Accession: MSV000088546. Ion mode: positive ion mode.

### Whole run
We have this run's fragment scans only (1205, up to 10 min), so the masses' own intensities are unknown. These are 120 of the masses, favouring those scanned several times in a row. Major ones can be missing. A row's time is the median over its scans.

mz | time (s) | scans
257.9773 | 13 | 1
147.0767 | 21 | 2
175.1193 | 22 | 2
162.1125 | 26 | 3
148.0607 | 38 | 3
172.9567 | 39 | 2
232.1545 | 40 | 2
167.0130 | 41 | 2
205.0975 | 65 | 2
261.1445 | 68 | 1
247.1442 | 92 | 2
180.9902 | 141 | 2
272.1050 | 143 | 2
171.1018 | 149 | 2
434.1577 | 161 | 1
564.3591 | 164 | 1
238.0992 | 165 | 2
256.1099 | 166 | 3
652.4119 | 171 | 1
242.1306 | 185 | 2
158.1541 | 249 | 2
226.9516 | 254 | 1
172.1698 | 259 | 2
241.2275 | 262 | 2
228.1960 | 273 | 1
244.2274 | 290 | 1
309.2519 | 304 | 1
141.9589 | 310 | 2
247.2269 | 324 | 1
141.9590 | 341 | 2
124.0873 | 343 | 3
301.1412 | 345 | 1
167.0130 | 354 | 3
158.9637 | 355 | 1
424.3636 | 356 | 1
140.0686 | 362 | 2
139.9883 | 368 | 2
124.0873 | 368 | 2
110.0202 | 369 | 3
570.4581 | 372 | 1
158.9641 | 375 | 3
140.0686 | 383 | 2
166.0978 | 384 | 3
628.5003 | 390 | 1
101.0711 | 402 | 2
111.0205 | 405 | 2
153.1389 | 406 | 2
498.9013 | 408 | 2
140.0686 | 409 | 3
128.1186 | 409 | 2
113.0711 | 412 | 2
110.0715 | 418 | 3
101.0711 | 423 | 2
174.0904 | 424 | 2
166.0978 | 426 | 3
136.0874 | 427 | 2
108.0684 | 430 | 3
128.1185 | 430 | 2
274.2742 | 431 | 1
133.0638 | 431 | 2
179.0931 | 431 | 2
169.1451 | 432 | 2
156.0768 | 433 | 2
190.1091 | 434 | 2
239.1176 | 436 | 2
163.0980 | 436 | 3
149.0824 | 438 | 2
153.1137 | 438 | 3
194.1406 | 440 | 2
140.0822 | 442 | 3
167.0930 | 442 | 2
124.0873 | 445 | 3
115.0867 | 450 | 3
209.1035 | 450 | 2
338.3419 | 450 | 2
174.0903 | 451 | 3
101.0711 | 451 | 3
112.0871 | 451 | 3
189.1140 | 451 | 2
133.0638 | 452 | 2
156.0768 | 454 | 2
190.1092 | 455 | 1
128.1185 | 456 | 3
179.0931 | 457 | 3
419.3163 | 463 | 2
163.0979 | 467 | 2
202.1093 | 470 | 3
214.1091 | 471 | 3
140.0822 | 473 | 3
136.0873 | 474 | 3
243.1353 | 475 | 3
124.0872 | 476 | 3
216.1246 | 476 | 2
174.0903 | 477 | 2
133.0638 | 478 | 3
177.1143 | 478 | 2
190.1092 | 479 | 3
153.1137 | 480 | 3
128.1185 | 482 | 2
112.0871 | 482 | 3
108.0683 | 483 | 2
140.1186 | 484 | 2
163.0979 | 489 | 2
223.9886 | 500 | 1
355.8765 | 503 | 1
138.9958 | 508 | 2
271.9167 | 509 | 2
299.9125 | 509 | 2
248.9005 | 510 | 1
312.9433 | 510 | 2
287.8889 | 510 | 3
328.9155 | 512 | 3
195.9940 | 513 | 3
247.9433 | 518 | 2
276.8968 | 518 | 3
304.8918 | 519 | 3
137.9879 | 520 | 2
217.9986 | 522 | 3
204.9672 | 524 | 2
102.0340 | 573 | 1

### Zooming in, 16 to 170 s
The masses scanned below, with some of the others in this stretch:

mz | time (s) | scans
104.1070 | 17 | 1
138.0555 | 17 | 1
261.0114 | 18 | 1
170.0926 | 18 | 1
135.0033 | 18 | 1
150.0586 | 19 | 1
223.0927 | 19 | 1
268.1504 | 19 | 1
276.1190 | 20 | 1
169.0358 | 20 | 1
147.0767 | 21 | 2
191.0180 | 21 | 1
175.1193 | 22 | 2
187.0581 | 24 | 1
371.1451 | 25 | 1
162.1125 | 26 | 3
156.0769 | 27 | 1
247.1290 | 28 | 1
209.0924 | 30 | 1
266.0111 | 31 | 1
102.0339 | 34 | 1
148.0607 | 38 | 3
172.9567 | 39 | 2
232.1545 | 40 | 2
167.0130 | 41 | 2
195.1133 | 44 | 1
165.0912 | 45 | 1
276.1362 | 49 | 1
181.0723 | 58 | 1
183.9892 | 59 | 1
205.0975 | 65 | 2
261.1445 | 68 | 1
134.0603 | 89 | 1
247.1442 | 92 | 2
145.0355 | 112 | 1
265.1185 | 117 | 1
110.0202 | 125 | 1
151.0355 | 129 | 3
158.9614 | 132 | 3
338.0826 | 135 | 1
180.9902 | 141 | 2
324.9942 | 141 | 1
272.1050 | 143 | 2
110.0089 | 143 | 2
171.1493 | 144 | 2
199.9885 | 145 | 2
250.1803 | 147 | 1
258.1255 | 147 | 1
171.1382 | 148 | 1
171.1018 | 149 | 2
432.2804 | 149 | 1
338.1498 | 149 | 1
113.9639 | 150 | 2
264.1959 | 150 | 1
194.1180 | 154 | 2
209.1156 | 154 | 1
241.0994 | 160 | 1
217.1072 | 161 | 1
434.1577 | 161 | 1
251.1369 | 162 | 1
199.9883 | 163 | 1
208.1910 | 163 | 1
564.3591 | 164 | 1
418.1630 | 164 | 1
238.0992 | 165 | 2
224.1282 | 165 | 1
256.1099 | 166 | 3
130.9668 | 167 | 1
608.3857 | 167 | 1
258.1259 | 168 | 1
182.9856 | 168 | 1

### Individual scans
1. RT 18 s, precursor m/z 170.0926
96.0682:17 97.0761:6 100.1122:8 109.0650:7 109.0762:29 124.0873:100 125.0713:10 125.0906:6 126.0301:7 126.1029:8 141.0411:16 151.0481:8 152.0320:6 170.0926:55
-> Tentative: 1-Methyl-L-histidine (C7H11N3O2, [M+H]+), Cn1cnc(CC(N)C(=O)O)c1, or a close isomer. Alternative with the same formula: 3-methylhistidine (Cn1cncc1CC(N)C(=O)O). (Organic acids and derivatives > Carboxylic acids and derivatives).
Fragment ions: 97.0761 C5H9N2+ loss of C2H3NO2; 109.0762 C6H9N2+ loss of CH3NO2; 124.0873 C6H10N3+ loss of CH2O2; 125.0713 C6H9N2O+ loss of CH3NO; 170.0926 C7H12N3O2+ precursor

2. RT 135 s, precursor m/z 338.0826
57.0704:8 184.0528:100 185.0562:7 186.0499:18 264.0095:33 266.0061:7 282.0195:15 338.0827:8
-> Likely formula C13H20ClNO5S ([M+H]+, ion C13H21ClNO5S+). Estimated probability 0.99. Class: Organic sulfuric acids and derivatives.
Fragment ions: 57.0704 C4H9+; 184.0528 C9H11ClNO+; 186.0499 C12H10S+•; 264.0095 C9H11ClNO4S+ loss of C4H10O; 282.0195 C9H13ClNO5S+ loss of C4H8; 338.0827 C13H21ClNO5S+ precursor

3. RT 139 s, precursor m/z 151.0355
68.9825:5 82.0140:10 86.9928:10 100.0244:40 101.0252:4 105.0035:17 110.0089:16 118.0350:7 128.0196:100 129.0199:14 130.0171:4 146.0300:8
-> Probably not a sample metabolite as such: magnesium adduct ion, MgC5H7N2O2+. Estimated probability 0.79.

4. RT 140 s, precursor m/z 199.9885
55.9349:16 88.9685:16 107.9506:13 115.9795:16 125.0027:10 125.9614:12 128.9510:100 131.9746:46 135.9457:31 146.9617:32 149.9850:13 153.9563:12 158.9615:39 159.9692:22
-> Likely inorganic or metal-containing ion. Estimated probability 0.80.

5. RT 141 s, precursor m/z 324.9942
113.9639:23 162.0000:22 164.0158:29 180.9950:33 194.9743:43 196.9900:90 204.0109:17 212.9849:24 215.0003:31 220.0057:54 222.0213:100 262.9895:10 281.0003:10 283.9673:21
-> Probably not a sample metabolite as such: iron adduct ion, FeC11H13N2O4S+. Estimated probability 0.68.

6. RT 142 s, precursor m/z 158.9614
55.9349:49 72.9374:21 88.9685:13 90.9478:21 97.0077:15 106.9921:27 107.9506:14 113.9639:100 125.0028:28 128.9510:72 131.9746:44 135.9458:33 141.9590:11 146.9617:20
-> Likely salt cluster ion. Estimated probability 0.80.

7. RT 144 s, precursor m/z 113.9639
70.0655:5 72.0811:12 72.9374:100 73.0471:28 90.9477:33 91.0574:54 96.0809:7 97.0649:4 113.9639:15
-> Probably not a sample metabolite as such: iron adduct ion, FeC2H4NO+. Estimated probability 0.97.

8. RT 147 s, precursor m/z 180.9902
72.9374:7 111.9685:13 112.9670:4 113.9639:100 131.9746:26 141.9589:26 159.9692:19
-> Likely inorganic or metal-containing ion. Estimated probability 0.80.

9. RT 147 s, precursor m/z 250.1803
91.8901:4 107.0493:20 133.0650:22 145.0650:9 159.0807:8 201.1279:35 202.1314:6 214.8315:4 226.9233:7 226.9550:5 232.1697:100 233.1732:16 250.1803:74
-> Putatively N,O-Didesvenlafaxine (C15H23NO2, [M+H]+): CNCC(c1ccc(O)cc1)C1(O)CCCCC1. Compound class: Organic oxygen compounds / Organooxygen compounds.
Fragment ions: 107.0493 C7H7O+; 133.0650 C9H9O+; 201.1279 C14H17O+; 232.1697 C15H22NO+ loss of H2O; 250.1803 C15H24NO2+ precursor

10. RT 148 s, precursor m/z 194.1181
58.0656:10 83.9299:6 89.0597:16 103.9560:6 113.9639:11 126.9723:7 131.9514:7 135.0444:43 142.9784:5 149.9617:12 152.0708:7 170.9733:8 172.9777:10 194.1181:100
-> Tentative composition C11H16NO2+.

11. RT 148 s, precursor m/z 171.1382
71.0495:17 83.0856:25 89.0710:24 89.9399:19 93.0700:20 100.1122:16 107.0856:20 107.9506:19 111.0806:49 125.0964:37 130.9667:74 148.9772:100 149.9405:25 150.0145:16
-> Likely formula C10H18O2 ([M+H]+, ion C10H19O2+). Some main peaks are unassigned, so the spectrum may be mixed.

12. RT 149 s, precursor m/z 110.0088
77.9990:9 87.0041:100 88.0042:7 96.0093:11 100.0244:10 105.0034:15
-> Probably not a sample metabolite as such: magnesium adduct ion, MgC3H4NO2+. Estimated probability 0.94.

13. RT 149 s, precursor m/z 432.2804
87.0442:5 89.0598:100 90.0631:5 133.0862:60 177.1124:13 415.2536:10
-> Likely Nonaethylene glycol, OCCOCCOCCOCCOCCOCCOCCOCCOCCO (C18H38O10, [M+NH4]+). Estimated probability 0.88.
Fragment ions: 87.0442 C4H7O2+; 89.0598 C4H9O2+; 133.0862 C6H13O3+; 177.1124 C8H17O4+; 415.2536 C18H39O10+ loss of NH3
Chance of each structure for C18H38O10 [M+NH4]+: Nonaethylene glycol, OCCOCCOCCOCCOCCOCCOCCOCCOCCO: 0.88; not listed: 0.12

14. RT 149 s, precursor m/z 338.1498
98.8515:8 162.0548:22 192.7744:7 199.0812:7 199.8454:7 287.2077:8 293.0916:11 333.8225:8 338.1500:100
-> Composition C19H20N3O3+; not identified further. A better scan would help confirm this.

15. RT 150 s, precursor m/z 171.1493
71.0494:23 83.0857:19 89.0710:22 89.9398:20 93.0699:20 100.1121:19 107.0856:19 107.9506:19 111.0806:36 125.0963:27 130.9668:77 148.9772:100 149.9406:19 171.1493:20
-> Tentative composition C9H19N2O+. A better scan would help confirm this. Some main peaks are unassigned, so the spectrum may be mixed.

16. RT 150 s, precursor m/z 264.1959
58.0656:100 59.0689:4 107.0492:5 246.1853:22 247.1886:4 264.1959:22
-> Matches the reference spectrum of Desvenlafaxine. Formula C16H25NO2, ion [M+H]+, structure CN(C)CC(c1ccc(O)cc1)C1(O)CCCCC1.
Fragment ions: 58.0656 C3H8N+ dimethyliminium; 107.0492 C7H7O+; 246.1853 C16H24NO+ loss of H2O; 264.1959 C16H26NO2+ precursor

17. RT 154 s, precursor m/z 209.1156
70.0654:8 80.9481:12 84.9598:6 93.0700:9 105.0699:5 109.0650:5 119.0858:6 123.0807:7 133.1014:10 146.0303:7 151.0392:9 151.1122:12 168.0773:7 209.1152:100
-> By mass alone: 168.0773 C7H10N3O2+, 133.1014 C10H13+, 123.0807 C8H11O+, 119.0858 C9H11+, 109.0650 C7H9O+, 105.0699 C8H9+, 93.0700 C7H9+, 70.0654 C4H8N+. Possible markers: 70.0654 (proline immonium).

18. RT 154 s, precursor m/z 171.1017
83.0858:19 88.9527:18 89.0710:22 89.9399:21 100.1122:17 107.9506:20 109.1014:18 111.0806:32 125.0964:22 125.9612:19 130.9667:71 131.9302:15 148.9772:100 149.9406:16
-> Likely formula C9H14O3 ([M+H]+, ion C9H15O3+). Some main peaks are unassigned, so the spectrum may be mixed.

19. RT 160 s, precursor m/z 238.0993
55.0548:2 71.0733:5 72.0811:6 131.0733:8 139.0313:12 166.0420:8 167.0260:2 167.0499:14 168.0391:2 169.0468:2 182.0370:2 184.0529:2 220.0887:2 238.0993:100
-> [M+H-H2O]+, C13H18ClNO2, CC1(C)COC(O)(c2cccc(Cl)c2)C(C)N1, Radafaxine [level 2]. Compound class: Organoheterocyclic compounds > Oxazinanes.
Fragment ions: 55.0548 C4H7+; 72.0811 C4H10N+; 131.0733 C9H9N+•; 139.0313 C8H8Cl+ loss of C5H9NO; 166.0420 C9H9ClN+ loss of C4H8O; 167.0260 C9H8ClO+ loss of C4H9N; 167.0499 C9H10ClN+•; 182.0370 C9H9ClNO+ loss of C4H8; 184.0529 C9H11ClNO+ loss of C4H6; 220.0887 C13H15ClN+ loss of H2O; 238.0993 C13H17ClNO+ precursor

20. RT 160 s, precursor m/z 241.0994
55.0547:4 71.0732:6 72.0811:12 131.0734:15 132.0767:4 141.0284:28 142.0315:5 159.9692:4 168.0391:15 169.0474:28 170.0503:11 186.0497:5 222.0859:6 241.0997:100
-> Tentative composition C13H18ClO2+. This ion alone may not settle the call.

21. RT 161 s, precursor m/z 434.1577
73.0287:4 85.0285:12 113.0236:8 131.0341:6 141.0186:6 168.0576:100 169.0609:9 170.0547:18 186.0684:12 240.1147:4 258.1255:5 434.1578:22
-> Likely formula C19H28ClNO8 ([M+H]+, ion C19H29ClNO8+). Estimated probability 0.70.
Fragment ions: 73.0287 C3H5O2+; 85.0285 C4H5O2+; 113.0236 C5H5O3+; 131.0341 C5H7O4+; 141.0186 C6H5O4+; 168.0576 C9H11ClN+; 186.0684 C9H13ClNO+; 240.1147 C13H19ClNO+; 258.1255 C13H21ClNO2+; 434.1578 C19H29ClNO8+ precursor

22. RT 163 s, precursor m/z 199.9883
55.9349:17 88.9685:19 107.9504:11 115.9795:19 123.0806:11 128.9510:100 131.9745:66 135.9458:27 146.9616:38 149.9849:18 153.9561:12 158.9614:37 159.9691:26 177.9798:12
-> Likely inorganic or metal-containing ion. Estimated probability 0.80.

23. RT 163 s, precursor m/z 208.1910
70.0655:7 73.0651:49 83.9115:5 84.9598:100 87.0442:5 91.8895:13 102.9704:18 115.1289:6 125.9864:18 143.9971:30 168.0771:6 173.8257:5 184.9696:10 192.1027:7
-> Tentative composition C10H26NO3+. A better scan would help confirm this. Some main peaks are unassigned, so the spectrum may be mixed.

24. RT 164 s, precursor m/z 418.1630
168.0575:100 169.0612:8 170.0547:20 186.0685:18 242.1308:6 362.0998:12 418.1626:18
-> Likely CC(NC(C)(C)C)C(OC1OC(C(=O)O)C(O)C(O)C1O)c1cccc(Cl)c1 or a close isomer (C19H28ClNO7, [M+H]+). Estimated probability 0.74. Class: Organooxygen compounds.
Fragment ions: 168.0575 C9H11ClN+; 186.0685 C9H13ClNO+; 242.1308 C13H21ClNO+; 362.0998 C15H21ClNO7+ loss of C4H8; 418.1626 C19H29ClNO7+ precursor

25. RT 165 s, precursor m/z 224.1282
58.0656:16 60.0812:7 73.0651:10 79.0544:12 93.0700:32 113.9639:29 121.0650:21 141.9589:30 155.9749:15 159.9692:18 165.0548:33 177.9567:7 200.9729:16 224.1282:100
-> Composition C12H18NO3+; not identified further.

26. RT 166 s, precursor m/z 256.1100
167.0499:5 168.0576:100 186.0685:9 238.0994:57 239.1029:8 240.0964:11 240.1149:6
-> [M+H]+ of C13H18ClNO2; best candidate, uncertain: Radafaxine, CC1NC(C)(C)COC1(O)c1cccc(Cl)c1. Estimated probability 0.65.
Fragment ions: 168.0576 C9H11ClN+ loss of C4H8O2; 186.0685 C9H13ClNO+ loss of C4H6O; 238.0994 C13H17ClNO+ loss of H2O
Chance of each structure for C13H18ClNO2 [M+H]+: Radafaxine, CC1NC(C)(C)COC1(O)c1cccc(Cl)c1: 0.65; hydroxybupropion, CC(NC(C)(C)CO)C(=O)c1cccc(Cl)c1: 0.10; 2-(4-chlorophenyl)-3,5,5-trimethylmorpholin-2-ol, CC1NC(C)(C)COC1(O)c1ccc(Cl)cc1: 0.09; not listed: 0.16

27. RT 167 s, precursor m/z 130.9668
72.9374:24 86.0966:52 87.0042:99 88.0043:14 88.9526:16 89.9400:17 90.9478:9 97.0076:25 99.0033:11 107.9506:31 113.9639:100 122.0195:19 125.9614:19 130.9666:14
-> Probably not a sample metabolite as such: iron adduct ion, FeC2H5NO2+. A better scan would help confirm this. Estimated probability 0.95.

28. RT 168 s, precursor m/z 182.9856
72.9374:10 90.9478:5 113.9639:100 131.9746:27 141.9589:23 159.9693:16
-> Likely inorganic or metal-containing ion. Estimated probability 0.80.

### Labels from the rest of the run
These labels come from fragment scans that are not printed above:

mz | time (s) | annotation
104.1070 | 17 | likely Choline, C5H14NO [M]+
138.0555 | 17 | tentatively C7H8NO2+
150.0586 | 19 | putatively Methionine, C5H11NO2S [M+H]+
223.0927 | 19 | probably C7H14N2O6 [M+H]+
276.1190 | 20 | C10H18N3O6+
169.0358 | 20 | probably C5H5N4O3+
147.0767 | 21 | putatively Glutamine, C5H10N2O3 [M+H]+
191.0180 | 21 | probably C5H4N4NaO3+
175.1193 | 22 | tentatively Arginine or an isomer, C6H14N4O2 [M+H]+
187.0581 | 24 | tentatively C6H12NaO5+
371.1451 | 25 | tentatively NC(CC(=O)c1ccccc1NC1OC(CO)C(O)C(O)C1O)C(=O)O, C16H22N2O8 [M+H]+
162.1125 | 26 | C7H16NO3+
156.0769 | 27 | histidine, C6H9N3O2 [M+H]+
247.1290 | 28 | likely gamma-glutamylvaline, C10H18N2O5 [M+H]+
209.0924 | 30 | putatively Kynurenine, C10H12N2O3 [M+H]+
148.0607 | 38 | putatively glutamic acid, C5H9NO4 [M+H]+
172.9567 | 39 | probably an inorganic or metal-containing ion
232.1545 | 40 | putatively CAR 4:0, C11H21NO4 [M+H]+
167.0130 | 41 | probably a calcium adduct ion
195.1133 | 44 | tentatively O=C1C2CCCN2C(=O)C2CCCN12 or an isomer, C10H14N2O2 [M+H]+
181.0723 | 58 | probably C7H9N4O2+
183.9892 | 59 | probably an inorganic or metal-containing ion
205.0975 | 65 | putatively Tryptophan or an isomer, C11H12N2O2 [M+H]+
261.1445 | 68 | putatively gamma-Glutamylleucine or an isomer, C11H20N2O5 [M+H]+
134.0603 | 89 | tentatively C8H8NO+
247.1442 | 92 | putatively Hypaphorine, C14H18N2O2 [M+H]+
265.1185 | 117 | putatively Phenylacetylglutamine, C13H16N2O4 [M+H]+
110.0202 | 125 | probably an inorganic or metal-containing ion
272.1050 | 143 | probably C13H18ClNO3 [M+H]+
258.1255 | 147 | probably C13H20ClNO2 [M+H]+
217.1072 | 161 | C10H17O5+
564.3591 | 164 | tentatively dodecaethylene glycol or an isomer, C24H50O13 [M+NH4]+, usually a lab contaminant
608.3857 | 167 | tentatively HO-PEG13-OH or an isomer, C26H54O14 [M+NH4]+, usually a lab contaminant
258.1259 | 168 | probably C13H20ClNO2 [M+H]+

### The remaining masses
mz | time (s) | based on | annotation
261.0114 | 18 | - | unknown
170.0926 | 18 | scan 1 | tentatively 1-Methyl-L-histidine or an isomer, C7H11N3O2 [M+H]+
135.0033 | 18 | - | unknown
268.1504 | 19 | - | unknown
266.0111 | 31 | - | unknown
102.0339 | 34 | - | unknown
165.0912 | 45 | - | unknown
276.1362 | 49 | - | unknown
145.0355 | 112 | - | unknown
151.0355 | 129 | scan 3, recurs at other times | probably a magnesium adduct ion (perhaps background, or a peak's tail)
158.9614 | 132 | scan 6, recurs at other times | probably a salt cluster ion (perhaps background, or a peak's tail)
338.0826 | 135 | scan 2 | probably C13H20ClNO5S [M+H]+
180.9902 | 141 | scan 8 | probably an inorganic or metal-containing ion
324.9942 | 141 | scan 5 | probably an iron adduct ion
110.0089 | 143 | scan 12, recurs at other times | probably a magnesium adduct ion (perhaps background, or a peak's tail)
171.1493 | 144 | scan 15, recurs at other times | tentatively C9H19N2O+ (the spectrum may be mixed) (perhaps background, or a peak's tail)
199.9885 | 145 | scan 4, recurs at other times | probably an inorganic or metal-containing ion (perhaps background, or a peak's tail)
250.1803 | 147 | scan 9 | putatively N,O-Didesvenlafaxine, C15H23NO2 [M+H]+
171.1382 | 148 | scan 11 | probably C10H18O2 [M+H]+ (the spectrum may be mixed)
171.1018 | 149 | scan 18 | probably C9H14O3 [M+H]+ (the spectrum may be mixed)
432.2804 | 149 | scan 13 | likely Nonaethylene glycol, C18H38O10 [M+NH4]+, usually a lab contaminant
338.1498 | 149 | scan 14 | probably C19H20N3O3+
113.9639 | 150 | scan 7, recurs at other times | probably an iron adduct ion (perhaps background, or a peak's tail)
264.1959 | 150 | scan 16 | putatively Desvenlafaxine, C16H25NO2 [M+H]+
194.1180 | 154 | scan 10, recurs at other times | tentatively C11H16NO2+ (perhaps background, or a peak's tail)
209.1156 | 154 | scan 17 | unknown
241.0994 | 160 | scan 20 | tentatively C13H18ClO2+
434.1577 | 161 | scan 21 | probably C19H28ClNO8 [M+H]+
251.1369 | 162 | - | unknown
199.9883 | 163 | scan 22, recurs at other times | probably an inorganic or metal-containing ion (perhaps background, or a peak's tail)
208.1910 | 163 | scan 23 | tentatively C10H26NO3+ (the spectrum may be mixed)
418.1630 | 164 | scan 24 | likely CC(NC(C)(C)C)C(OC1OC(C(=O)O)C(O)C(O)C1O)c1cccc(Cl)c1 or an isomer, C19H28ClNO7 [M+H]+
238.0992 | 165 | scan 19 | putatively Radafaxine, C13H18ClNO2 [M+H-H2O]+
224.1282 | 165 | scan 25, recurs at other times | probably C12H18NO3+ (perhaps background, or a peak's tail)
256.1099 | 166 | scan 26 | tentatively Radafaxine, C13H18ClNO2 [M+H]+
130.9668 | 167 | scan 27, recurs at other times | probably an iron adduct ion (perhaps background, or a peak's tail)
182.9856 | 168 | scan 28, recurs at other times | probably an inorganic or metal-containing ion (perhaps background, or a peak's tail)